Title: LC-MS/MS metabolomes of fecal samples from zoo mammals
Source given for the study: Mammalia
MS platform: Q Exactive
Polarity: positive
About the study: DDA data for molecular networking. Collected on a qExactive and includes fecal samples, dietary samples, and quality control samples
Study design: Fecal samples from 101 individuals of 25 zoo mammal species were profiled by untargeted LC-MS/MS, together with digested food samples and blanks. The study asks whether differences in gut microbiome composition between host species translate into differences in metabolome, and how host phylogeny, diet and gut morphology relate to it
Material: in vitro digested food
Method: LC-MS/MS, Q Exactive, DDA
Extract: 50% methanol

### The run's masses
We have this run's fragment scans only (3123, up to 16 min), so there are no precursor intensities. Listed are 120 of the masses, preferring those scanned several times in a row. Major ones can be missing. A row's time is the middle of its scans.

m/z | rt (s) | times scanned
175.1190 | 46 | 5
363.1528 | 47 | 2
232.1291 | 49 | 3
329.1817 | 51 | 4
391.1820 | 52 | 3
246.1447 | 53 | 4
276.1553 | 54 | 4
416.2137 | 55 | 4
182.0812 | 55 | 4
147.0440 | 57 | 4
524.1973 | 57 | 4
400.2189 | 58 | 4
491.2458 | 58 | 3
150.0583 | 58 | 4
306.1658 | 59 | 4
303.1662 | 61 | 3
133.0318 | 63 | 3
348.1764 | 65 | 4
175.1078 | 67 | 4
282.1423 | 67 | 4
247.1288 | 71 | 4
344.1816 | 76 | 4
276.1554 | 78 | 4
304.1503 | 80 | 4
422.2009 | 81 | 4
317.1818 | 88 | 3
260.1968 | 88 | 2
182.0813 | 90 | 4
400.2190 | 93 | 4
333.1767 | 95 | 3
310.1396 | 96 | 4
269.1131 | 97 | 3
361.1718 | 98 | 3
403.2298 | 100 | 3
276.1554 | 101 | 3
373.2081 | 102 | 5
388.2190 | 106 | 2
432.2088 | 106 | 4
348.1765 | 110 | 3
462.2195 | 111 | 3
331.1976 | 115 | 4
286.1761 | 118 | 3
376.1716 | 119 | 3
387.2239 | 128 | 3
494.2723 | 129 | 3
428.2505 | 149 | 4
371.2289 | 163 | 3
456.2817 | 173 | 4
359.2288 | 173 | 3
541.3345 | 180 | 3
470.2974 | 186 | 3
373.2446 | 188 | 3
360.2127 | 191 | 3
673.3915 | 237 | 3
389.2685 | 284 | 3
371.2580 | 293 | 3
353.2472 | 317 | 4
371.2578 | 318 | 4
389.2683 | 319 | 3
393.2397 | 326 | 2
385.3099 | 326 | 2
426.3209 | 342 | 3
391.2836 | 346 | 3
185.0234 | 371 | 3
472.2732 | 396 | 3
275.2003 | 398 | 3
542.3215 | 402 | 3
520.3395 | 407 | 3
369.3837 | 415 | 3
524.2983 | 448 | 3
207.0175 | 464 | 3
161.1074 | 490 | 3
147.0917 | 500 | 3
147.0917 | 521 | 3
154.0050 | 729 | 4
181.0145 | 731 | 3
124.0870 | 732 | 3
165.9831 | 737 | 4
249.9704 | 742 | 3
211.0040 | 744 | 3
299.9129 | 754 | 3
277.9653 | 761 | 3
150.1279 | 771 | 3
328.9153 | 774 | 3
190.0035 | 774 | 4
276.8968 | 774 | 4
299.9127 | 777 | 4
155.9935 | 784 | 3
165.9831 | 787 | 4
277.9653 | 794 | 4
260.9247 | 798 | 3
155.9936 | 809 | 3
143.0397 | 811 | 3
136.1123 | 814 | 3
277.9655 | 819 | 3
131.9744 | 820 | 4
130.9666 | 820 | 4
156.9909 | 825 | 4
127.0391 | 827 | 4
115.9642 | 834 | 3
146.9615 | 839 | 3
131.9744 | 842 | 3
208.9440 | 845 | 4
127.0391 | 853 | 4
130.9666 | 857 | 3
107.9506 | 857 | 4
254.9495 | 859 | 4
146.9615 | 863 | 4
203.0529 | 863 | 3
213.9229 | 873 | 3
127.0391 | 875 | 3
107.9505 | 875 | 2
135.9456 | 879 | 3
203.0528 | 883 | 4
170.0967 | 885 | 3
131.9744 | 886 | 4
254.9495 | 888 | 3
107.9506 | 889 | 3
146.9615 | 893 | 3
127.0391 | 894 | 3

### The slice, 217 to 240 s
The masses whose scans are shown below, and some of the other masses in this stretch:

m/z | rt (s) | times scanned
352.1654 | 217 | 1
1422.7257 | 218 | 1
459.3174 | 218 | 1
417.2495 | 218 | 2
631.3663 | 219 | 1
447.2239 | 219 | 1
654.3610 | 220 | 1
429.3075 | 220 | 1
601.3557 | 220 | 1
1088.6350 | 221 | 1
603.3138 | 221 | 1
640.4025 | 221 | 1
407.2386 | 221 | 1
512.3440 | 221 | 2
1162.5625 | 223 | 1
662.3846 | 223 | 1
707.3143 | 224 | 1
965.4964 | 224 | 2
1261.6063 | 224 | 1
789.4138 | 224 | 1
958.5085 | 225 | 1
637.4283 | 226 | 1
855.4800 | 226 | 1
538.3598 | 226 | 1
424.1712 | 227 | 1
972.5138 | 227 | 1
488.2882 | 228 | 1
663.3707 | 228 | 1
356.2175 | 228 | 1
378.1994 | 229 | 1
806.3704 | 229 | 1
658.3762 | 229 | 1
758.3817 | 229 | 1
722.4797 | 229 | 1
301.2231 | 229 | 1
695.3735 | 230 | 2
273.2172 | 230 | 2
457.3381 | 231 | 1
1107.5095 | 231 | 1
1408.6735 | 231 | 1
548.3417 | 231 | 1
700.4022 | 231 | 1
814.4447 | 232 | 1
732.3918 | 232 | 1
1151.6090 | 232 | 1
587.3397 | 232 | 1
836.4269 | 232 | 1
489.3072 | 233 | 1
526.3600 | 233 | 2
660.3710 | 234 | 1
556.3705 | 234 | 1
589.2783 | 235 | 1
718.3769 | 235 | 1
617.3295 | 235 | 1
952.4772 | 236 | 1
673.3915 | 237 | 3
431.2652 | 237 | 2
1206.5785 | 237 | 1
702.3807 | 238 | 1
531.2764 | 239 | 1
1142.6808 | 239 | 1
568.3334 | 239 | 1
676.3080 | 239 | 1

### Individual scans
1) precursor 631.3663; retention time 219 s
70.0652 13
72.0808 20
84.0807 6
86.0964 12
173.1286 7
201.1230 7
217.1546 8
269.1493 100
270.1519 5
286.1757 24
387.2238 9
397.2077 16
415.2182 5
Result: Tentative formulas, best first: C28H51N6O10+, score 0.73. If right, neutral C28H50N6O10, [M+H]+. Under C28H51N6O10+: peaks explained: 415.2182 C18H31N4O7+, 387.2238 C17H31N4O6+, 286.1757 C13H24N3O4+, 269.1493 C13H21N2O4+, 217.1546 C10H21N2O3+, 201.1230 C9H17N2O3+, 173.1286 C8H17N2O2+, 86.0964 C5H12N+, 84.0807 C5H10N+, 72.0808 C4H10N+, 70.0652 C4H8N+.

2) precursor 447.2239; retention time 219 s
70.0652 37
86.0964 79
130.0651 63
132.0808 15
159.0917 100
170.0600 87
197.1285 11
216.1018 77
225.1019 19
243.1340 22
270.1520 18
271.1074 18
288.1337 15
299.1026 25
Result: Tentatively CCC(C)C(NC(=O)C(CCC(=O)O)NC(=O)C(N)Cc1c[nH]c2ccccc12)C(=O)O or a related isomer (C22H30N4O6, [M+H]+). Likely class: Polypeptides.
Peaks:
  299.1026 C16H15N2O4+ (loss of C6H16N2O2)
  288.1337 C15H18N3O3+ (loss of C7H13NO3)
  271.1074 C15H15N2O3+ (loss of C7H16N2O3)
  243.1340 C11H19N2O4+
  225.1019 C14H13N2O+
  216.1018 C13H14NO2+
  197.1285 C10H17N2O2+
  170.0600 C11H8NO+
  159.0917 C10H11N2+
  132.0808 C9H10N+
  130.0651 C9H8N+
  86.0964 C5H12N+
  70.0652 C4H8N+
Structure candidates for C22H30N4O6 [M+H]+, most likely first:
  25% CCC(C)C(NC(=O)C(CCC(=O)O)NC(=O)C(N)Cc1c[nH]c2ccccc12)C(=O)O
  6% CC(C)CC(NC(=O)C(CCC(=O)O)NC(=O)C(N)Cc1c[nH]c2ccccc12)C(=O)O
  69% none of these

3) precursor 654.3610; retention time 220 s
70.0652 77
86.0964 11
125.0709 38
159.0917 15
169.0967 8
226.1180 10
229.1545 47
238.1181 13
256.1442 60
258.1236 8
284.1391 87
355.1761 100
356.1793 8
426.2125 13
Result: Tentative composition C33H48N7O7+.
Peaks:
  426.2125 C22H28N5O4+
  284.1391 C16H18N3O2+
  258.1236 C14H16N3O2+
  256.1442 C15H18N3O+
  238.1181 C11H16N3O3+
  229.1545 C11H21N2O3+
  226.1180 C10H16N3O3+
  169.0967 C8H13N2O2+
  159.0917 C10H11N2+
  125.0709 C6H9N2O+
  86.0964 C5H12N+
  70.0652 C4H8N+

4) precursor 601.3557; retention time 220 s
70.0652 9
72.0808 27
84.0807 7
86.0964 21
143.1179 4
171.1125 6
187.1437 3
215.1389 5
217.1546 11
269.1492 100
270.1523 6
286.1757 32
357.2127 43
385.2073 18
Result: Tentative composition C27H49N6O9+.
Peaks:
  385.2073 C17H29N4O6+
  286.1757 C13H24N3O4+
  269.1492 C13H21N2O4+
  217.1546 C10H21N2O3+
  215.1389 C10H19N2O3+
  171.1125 C8H15N2O2+
  143.1179 C7H15N2O+
  86.0964 C5H12N+
  84.0807 C5H10N+
  72.0808 C4H10N+
  70.0652 C4H8N+

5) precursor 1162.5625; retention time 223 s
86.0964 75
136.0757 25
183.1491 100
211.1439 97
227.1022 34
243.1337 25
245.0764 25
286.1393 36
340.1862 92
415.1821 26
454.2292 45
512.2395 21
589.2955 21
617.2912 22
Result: Fragments with one fitting formula: 136.0757 C8H10NO+, 86.0964 C5H12N+.

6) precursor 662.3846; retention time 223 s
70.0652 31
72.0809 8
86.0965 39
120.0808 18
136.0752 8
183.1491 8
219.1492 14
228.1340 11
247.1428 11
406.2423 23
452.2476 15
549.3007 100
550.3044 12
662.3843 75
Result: Ion C30H53N7NaO8+, likely [M+Na]+ of C30H53N7O8; structure open. This ion alone may not settle the call.
Peaks:
  662.3843 C30H53N7NaO8+ precursor
  549.3007 C24H42N6NaO7+ (loss of C6H11NO)
  452.2476 C19H35N5NaO6+
  247.1428 C12H17N5O+•
  228.1340 C10H18N3O3+
  219.1492 C13H19N2O+
  183.1491 C10H19N2O+
  136.0752 C8H10NO+
  120.0808 C8H10N+
  86.0965 C5H12N+
  72.0809 C4H10N+
  70.0652 C4H8N+

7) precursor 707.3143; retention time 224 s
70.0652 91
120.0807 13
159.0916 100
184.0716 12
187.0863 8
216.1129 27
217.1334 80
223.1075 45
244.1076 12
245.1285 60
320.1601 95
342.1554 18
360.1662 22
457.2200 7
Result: Tentative composition C34H43N8O9+.
Peaks:
  457.2200 C22H29N6O5+
  320.1601 C16H22N3O4+
  245.1285 C14H17N2O2+
  244.1076 C13H14N3O2+
  223.1075 C11H15N2O3+
  217.1334 C13H17N2O+
  216.1129 C12H14N3O+
  187.0863 C11H11N2O+
  184.0716 C7H10N3O3+
  159.0916 C10H11N2+
  120.0807 C8H10N+
  70.0652 C4H8N+

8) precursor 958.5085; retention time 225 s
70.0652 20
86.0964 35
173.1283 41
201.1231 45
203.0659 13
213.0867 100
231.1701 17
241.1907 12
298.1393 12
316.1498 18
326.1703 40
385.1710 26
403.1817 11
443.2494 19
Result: Tentative composition C42H72N9O16+.
Peaks:
  326.1703 C15H24N3O5+
  316.1498 C13H22N3O6+
  298.1393 C13H20N3O5+
  241.1907 C13H25N2O2+
  231.1701 C11H23N2O3+
  213.0867 C9H13N2O4+
  203.0659 C7H11N2O5+
  201.1231 C9H17N2O3+
  173.1283 C8H17N2O2+
  86.0964 C5H12N+
  70.0652 C4H8N+

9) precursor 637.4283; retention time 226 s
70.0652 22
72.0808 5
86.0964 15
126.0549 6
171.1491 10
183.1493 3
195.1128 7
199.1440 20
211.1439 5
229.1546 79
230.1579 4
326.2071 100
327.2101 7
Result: Tentative formulas, best first: C32H57N6O7+, score 0.71. If right, neutral C32H56N6O7, [M+H]+. Under C32H57N6O7+: fragments: 326.2071 C16H28N3O4+, 229.1546 C11H21N2O3+, 211.1439 C11H19N2O2+, 199.1440 C10H19N2O2+, 195.1128 C10H15N2O2+, 171.1491 C9H19N2O+, 126.0549 C6H8NO2+, 86.0964 C5H12N+, 72.0808 C4H10N+, 70.0652 C4H8N+.

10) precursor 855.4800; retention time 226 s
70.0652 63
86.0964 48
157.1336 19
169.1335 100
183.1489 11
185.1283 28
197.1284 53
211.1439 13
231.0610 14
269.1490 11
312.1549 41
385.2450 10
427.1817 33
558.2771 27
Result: Fragments with one fitting formula: 169.1335 C9H17N2O+, 157.1336 C8H17N2O+, 86.0964 C5H12N+, 70.0652 C4H8N+.

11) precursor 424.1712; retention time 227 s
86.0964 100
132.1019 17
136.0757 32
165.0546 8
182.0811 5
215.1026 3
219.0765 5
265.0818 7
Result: Tentative formulas, best first: C19H26N3O8+, score 0.80. If right, neutral C19H25N3O8, [M+H]+. Under C19H26N3O8+: assigned product ions: 265.0818 C12H13N2O5+, 219.0765 C11H11N2O3+, 182.0811 C9H12NO3+, 165.0546 C9H9O3+, 136.0757 C8H10NO+, 132.1019 C6H14NO2+, 86.0964 C5H12N+.

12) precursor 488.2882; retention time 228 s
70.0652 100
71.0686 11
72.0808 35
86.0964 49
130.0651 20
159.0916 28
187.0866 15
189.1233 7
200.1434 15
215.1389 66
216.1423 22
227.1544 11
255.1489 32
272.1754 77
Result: Fragments with one fitting formula: 159.0916 C10H11N2+, 130.0651 C9H8N+, 86.0964 C5H12N+, 72.0808 C4H10N+, 70.0652 C4H8N+.

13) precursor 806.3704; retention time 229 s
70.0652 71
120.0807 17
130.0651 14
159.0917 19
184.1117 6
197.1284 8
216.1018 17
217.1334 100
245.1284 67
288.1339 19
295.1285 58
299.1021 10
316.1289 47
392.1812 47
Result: Fragments with one fitting formula: 159.0917 C10H11N2+, 130.0651 C9H8N+, 120.0807 C8H10N+, 70.0652 C4H8N+.

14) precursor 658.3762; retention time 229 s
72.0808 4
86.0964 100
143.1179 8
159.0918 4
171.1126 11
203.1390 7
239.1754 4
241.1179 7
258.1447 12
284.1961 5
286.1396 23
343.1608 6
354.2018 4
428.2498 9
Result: Fragments with one fitting formula: 171.1126 C8H15N2O2+, 143.1179 C7H15N2O+, 86.0964 C5H12N+.

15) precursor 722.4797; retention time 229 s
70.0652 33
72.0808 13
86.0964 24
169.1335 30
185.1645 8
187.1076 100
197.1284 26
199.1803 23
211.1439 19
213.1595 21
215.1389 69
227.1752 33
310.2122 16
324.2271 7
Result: Tentative composition C36H64N7O8+.
Peaks:
  310.2122 C16H28N3O3+
  227.1752 C12H23N2O2+
  215.1389 C10H19N2O3+
  213.1595 C11H21N2O2+
  211.1439 C11H19N2O2+
  199.1803 C11H23N2O+
  197.1284 C10H17N2O2+
  187.1076 C8H15N2O3+
  185.1645 C10H21N2O+
  169.1335 C9H17N2O+
  86.0964 C5H12N+
  72.0808 C4H10N+
  70.0652 C4H8N+

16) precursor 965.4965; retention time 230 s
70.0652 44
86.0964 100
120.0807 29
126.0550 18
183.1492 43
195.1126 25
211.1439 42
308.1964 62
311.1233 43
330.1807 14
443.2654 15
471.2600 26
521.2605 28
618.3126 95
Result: Fragments with one fitting formula: 126.0550 C6H8NO2+, 120.0807 C8H10N+, 86.0964 C5H12N+, 70.0652 C4H8N+.

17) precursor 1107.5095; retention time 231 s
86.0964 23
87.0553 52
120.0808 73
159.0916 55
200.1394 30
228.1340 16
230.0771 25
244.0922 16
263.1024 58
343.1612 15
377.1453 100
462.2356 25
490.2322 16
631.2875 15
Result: Fragments with one fitting formula: 159.0916 C10H11N2+, 120.0808 C8H10N+, 87.0553 C3H7N2O+, 86.0964 C5H12N+.

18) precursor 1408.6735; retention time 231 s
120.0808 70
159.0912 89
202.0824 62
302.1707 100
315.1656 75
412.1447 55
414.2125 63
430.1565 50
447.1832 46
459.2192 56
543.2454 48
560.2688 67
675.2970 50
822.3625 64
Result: Fragments with one fitting formula: 159.0912 C10H11N2+, 120.0808 C8H10N+.

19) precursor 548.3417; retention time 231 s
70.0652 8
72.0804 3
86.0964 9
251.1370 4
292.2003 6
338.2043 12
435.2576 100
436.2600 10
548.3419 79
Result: Tentative composition C26H47N5NaO6+.
Peaks:
  548.3419 C26H47N5NaO6+ precursor
  435.2576 C20H36N4NaO5+ (loss of C6H11NO)
  292.2003 C14H27N3NaO2+
  86.0964 C5H12N+
  70.0652 C4H8N+

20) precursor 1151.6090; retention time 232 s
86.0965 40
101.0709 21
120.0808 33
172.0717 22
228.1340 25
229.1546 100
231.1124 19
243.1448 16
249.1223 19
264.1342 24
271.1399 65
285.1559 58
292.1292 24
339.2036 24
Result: Fragments with one fitting formula: 172.0717 C6H10N3O3+, 120.0808 C8H10N+, 101.0709 C4H9N2O+, 86.0965 C5H12N+.

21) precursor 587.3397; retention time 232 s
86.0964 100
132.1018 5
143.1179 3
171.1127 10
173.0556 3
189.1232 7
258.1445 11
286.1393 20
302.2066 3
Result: Tentative formulas, best first: C26H47N6O9+, score 0.72. If right, neutral C26H46N6O9, [M+H]+. Under C26H47N6O9+: assigned ions: 286.1393 C12H20N3O5+, 258.1445 C11H20N3O4+, 189.1232 C8H17N2O3+, 171.1127 C8H15N2O2+, 132.1018 C6H14NO2+, 86.0964 C5H12N+.

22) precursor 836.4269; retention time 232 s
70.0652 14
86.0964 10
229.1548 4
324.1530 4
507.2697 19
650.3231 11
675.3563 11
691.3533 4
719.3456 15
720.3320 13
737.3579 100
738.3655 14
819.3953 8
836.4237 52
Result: Ion C39H59N9NaO10+, likely [M+Na]+ of C39H59N9O10; structure open. Likely class: Polypeptides. This ion alone may not settle the call.
Peaks:
  836.4237 C39H59N9NaO10+ precursor
  738.3655 C34H51N8NaO9+•
  737.3579 C34H50N8NaO9+ (loss of C5H9NO)
  720.3320 C34H47N7NaO9+ (loss of C5H12N2O)
  691.3533 C33H48N8NaO7+ (loss of C6H11NO3)
  675.3563 C32H52N4NaO10+ (loss of C7H7N5)
  650.3231 C26H45N9NaO9+ (loss of C13H14O)
  229.1548 C11H21N2O3+
  86.0964 C5H12N+
  70.0652 C4H8N+

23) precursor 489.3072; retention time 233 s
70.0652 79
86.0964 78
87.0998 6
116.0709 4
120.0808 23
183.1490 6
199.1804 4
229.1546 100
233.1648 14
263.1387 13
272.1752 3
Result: Ion C26H41N4O5+, likely [M+H]+ of C26H40N4O5; structure open. Likely class: Polypeptides.
Peaks:
  263.1387 C14H19N2O3+
  233.1648 C14H21N2O+
  229.1546 C11H21N2O3+
  183.1490 C10H19N2O+
  120.0808 C8H10N+
  86.0964 C5H12N+
  70.0652 C4H8N+

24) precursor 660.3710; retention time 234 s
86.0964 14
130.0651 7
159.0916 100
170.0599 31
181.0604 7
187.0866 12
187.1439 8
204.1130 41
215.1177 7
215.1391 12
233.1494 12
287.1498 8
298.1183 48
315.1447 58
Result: Ion C32H50N7O8+, likely [M+H]+ of C32H49N7O8; structure open.
Peaks:
  298.1183 C16H16N3O3+
  233.1494 C10H21N2O4+
  215.1391 C10H19N2O3+
  215.1177 C13H15N2O+
  204.1130 C11H14N3O+
  187.1439 C9H19N2O2+
  187.0866 C11H11N2O+
  181.0604 C8H9N2O3+
  170.0599 C11H8NO+
  159.0916 C10H11N2+
  130.0651 C9H8N+
  86.0964 C5H12N+

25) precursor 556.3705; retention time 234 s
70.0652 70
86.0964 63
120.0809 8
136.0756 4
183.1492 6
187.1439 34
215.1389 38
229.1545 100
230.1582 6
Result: Ion formula C27H50N5O7+; adduct and structure open. Likely class: Polypeptides.
Peaks:
  229.1545 C11H21N2O3+
  215.1389 C10H19N2O3+
  187.1439 C9H19N2O2+
  183.1492 C10H19N2O+
  136.0756 C8H10NO+
  120.0809 C8H10N+
  86.0964 C5H12N+
  70.0652 C4H8N+

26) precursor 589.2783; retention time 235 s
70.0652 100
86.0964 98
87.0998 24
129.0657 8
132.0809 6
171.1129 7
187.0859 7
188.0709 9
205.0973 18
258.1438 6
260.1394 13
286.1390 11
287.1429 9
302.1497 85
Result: Fragments with one fitting formula: 171.1129 C8H15N2O2+, 132.0809 C9H10N+, 129.0657 C5H9N2O2+, 86.0964 C5H12N+, 70.0652 C4H8N+.

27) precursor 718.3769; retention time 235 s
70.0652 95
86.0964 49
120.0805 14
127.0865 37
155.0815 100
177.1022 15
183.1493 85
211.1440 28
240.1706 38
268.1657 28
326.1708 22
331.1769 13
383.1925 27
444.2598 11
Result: Ion C34H52N7O10+, likely [M+H]+ of C34H51N7O10; structure open.
Peaks:
  383.1925 C17H27N4O6+
  331.1769 C17H23N4O3+
  326.1708 C15H24N3O5+
  268.1657 C13H22N3O3+
  240.1706 C12H22N3O2+
  211.1440 C11H19N2O2+
  183.1493 C10H19N2O+
  177.1022 C10H13N2O+
  155.0815 C7H11N2O2+
  127.0865 C6H11N2O+
  120.0805 C8H10N+
  86.0964 C5H12N+
  70.0652 C4H8N+

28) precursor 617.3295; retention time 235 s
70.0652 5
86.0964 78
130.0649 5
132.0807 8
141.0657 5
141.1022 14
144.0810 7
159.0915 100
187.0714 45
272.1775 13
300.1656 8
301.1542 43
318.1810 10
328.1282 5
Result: Tentatively CCC(C)C(NC(=O)C(Cc1c[nH]c2ccccc12)NC(=O)C(CCC(=O)O)NC(=O)C(N)CC(C)C)C(=O)NCC(=O)O or a related isomer (C30H44N6O8, [M+H]+). Likely class: Polypeptides.
Peaks:
  328.1282 C17H18N3O4+
  318.1810 C17H24N3O3+
  301.1542 C17H21N2O3+
  300.1656 C11H26NO8+
  272.1775 C18H24O2+•
  187.0714 C7H11N2O4+
  159.0915 C10H11N2+
  144.0810 C10H10N+
  141.1022 C7H13N2O+
  141.0657 C6H9N2O2+
  132.0807 C9H10N+
  130.0649 C9H8N+
  86.0964 C5H12N+
  70.0652 C4H8N+

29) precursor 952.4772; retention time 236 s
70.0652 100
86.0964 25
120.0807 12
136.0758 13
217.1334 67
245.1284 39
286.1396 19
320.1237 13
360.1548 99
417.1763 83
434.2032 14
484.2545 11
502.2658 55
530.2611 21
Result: Ion C46H66N9O13+, likely [M+H]+ of C46H65N9O13; structure open.
Peaks:
  360.1548 C18H22N3O5+
  320.1237 C15H18N3O5+
  286.1396 C12H20N3O5+
  245.1284 C14H17N2O2+
  217.1334 C13H17N2O+
  136.0758 C8H10NO+
  120.0807 C8H10N+
  86.0964 C5H12N+
  70.0652 C4H8N+

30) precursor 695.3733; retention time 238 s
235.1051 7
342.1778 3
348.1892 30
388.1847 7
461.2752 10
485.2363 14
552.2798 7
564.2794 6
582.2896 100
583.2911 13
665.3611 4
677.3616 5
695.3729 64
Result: Ion C34H52N6NaO8+, likely [M+Na]+ of C34H52N6O8; structure open. Likely class: Polypeptides. This ion alone may not settle the call.
Peaks:
  695.3729 C34H52N6NaO8+ precursor
  677.3616 C34H50N6NaO7+ (loss of H2O)
  582.2896 C28H41N5NaO7+ (loss of C6H11NO)
  564.2794 C28H39N5NaO6+ (loss of C6H13NO2)
  461.2752 C24H37N4O5+
  388.1847 C18H27N3NaO5+
  348.1892 C16H27N3NaO4+
  235.1051 C10H16N2NaO3+

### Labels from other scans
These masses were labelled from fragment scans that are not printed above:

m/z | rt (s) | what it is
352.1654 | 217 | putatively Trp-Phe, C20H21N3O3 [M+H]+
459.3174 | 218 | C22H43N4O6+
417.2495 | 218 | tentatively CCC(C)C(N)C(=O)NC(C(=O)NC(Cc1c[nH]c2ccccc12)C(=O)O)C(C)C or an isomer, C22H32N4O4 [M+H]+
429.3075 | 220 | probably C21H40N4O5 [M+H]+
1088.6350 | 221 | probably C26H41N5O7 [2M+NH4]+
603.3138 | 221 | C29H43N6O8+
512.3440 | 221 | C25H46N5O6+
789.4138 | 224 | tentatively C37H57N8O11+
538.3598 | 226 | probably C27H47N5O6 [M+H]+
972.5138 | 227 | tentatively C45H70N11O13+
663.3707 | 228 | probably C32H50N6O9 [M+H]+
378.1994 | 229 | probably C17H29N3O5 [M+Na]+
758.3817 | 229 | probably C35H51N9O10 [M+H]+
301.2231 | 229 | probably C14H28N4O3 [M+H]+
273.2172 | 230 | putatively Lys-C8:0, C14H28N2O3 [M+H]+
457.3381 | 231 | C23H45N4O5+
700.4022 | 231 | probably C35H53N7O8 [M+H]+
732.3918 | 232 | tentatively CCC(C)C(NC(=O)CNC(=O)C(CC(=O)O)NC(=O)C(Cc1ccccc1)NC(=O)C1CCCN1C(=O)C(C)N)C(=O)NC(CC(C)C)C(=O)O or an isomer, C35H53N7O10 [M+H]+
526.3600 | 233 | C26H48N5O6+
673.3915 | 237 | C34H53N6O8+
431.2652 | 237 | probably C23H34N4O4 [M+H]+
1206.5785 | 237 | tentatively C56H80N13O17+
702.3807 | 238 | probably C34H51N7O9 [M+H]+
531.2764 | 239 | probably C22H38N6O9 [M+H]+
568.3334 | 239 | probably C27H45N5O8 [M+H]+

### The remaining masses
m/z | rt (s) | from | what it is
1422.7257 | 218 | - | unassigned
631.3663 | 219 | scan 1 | unassigned
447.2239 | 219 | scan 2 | tentatively CCC(C)C(NC(=O)C(CCC(=O)O)NC(=O)C(N)Cc1c[nH]c2ccccc12)C(=O)O or an isomer, C22H30N4O6 [M+H]+
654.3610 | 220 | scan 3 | tentatively C33H48N7O7+
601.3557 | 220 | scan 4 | tentatively C27H49N6O9+
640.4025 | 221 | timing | probably [M+H]+ of the molecule that gives 662.3846 (C30H53N7O8)
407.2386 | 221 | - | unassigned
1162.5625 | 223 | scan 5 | unassigned
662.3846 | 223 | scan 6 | probably C30H53N7O8 [M+Na]+
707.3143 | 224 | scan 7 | tentatively C34H43N8O9+
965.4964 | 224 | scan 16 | unassigned
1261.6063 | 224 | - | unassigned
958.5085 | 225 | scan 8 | tentatively C42H72N9O16+
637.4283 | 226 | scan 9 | unassigned
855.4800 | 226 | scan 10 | unassigned
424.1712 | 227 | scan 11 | unassigned
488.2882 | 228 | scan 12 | unassigned
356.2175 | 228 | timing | probably [M+H]+ of the molecule that gives 378.1994 (C17H29N3O5)
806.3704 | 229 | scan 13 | unassigned
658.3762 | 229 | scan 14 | unassigned
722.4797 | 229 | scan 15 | tentatively C36H64N7O8+
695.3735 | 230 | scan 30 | probably C34H52N6O8 [M+Na]+
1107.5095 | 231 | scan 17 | unassigned
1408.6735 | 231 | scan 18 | unassigned
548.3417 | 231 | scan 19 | tentatively C26H47N5NaO6+
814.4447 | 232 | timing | probably [M+H]+ of the molecule that gives 836.4269 (C39H59N9O10)
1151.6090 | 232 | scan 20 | unassigned
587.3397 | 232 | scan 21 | unassigned
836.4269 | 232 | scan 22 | probably C39H59N9O10 [M+Na]+
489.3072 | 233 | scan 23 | probably C26H40N4O5 [M+H]+
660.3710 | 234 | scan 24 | probably C32H49N7O8 [M+H]+
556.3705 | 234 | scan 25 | C27H50N5O7+
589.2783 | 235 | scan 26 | unassigned
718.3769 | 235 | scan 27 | probably C34H51N7O10 [M+H]+
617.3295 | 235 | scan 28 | tentatively CCC(C)C(NC(=O)C(Cc1c[nH]c2ccccc12)NC(=O)C(CCC(=O)O)NC(=O)C(N)CC(C)C)C(=O)NCC(=O)O or an isomer, C30H44N6O8 [M+H]+
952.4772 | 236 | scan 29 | probably C46H65N9O13 [M+H]+
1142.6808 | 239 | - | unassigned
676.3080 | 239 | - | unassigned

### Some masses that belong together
- At 223 s, 2 masses probably come from one molecule, C30H53N7O8: 662.3846 [M+Na]+ and 640.4025 [M+H]+.
- At 229 s, 2 masses probably come from one molecule, C17H29N3O5: 378.1994 [M+Na]+ and 356.2175 [M+H]+.
- At 232 s, 2 masses probably come from one molecule, C39H59N9O10: 836.4269 [M+Na]+ and 814.4447 [M+H]+.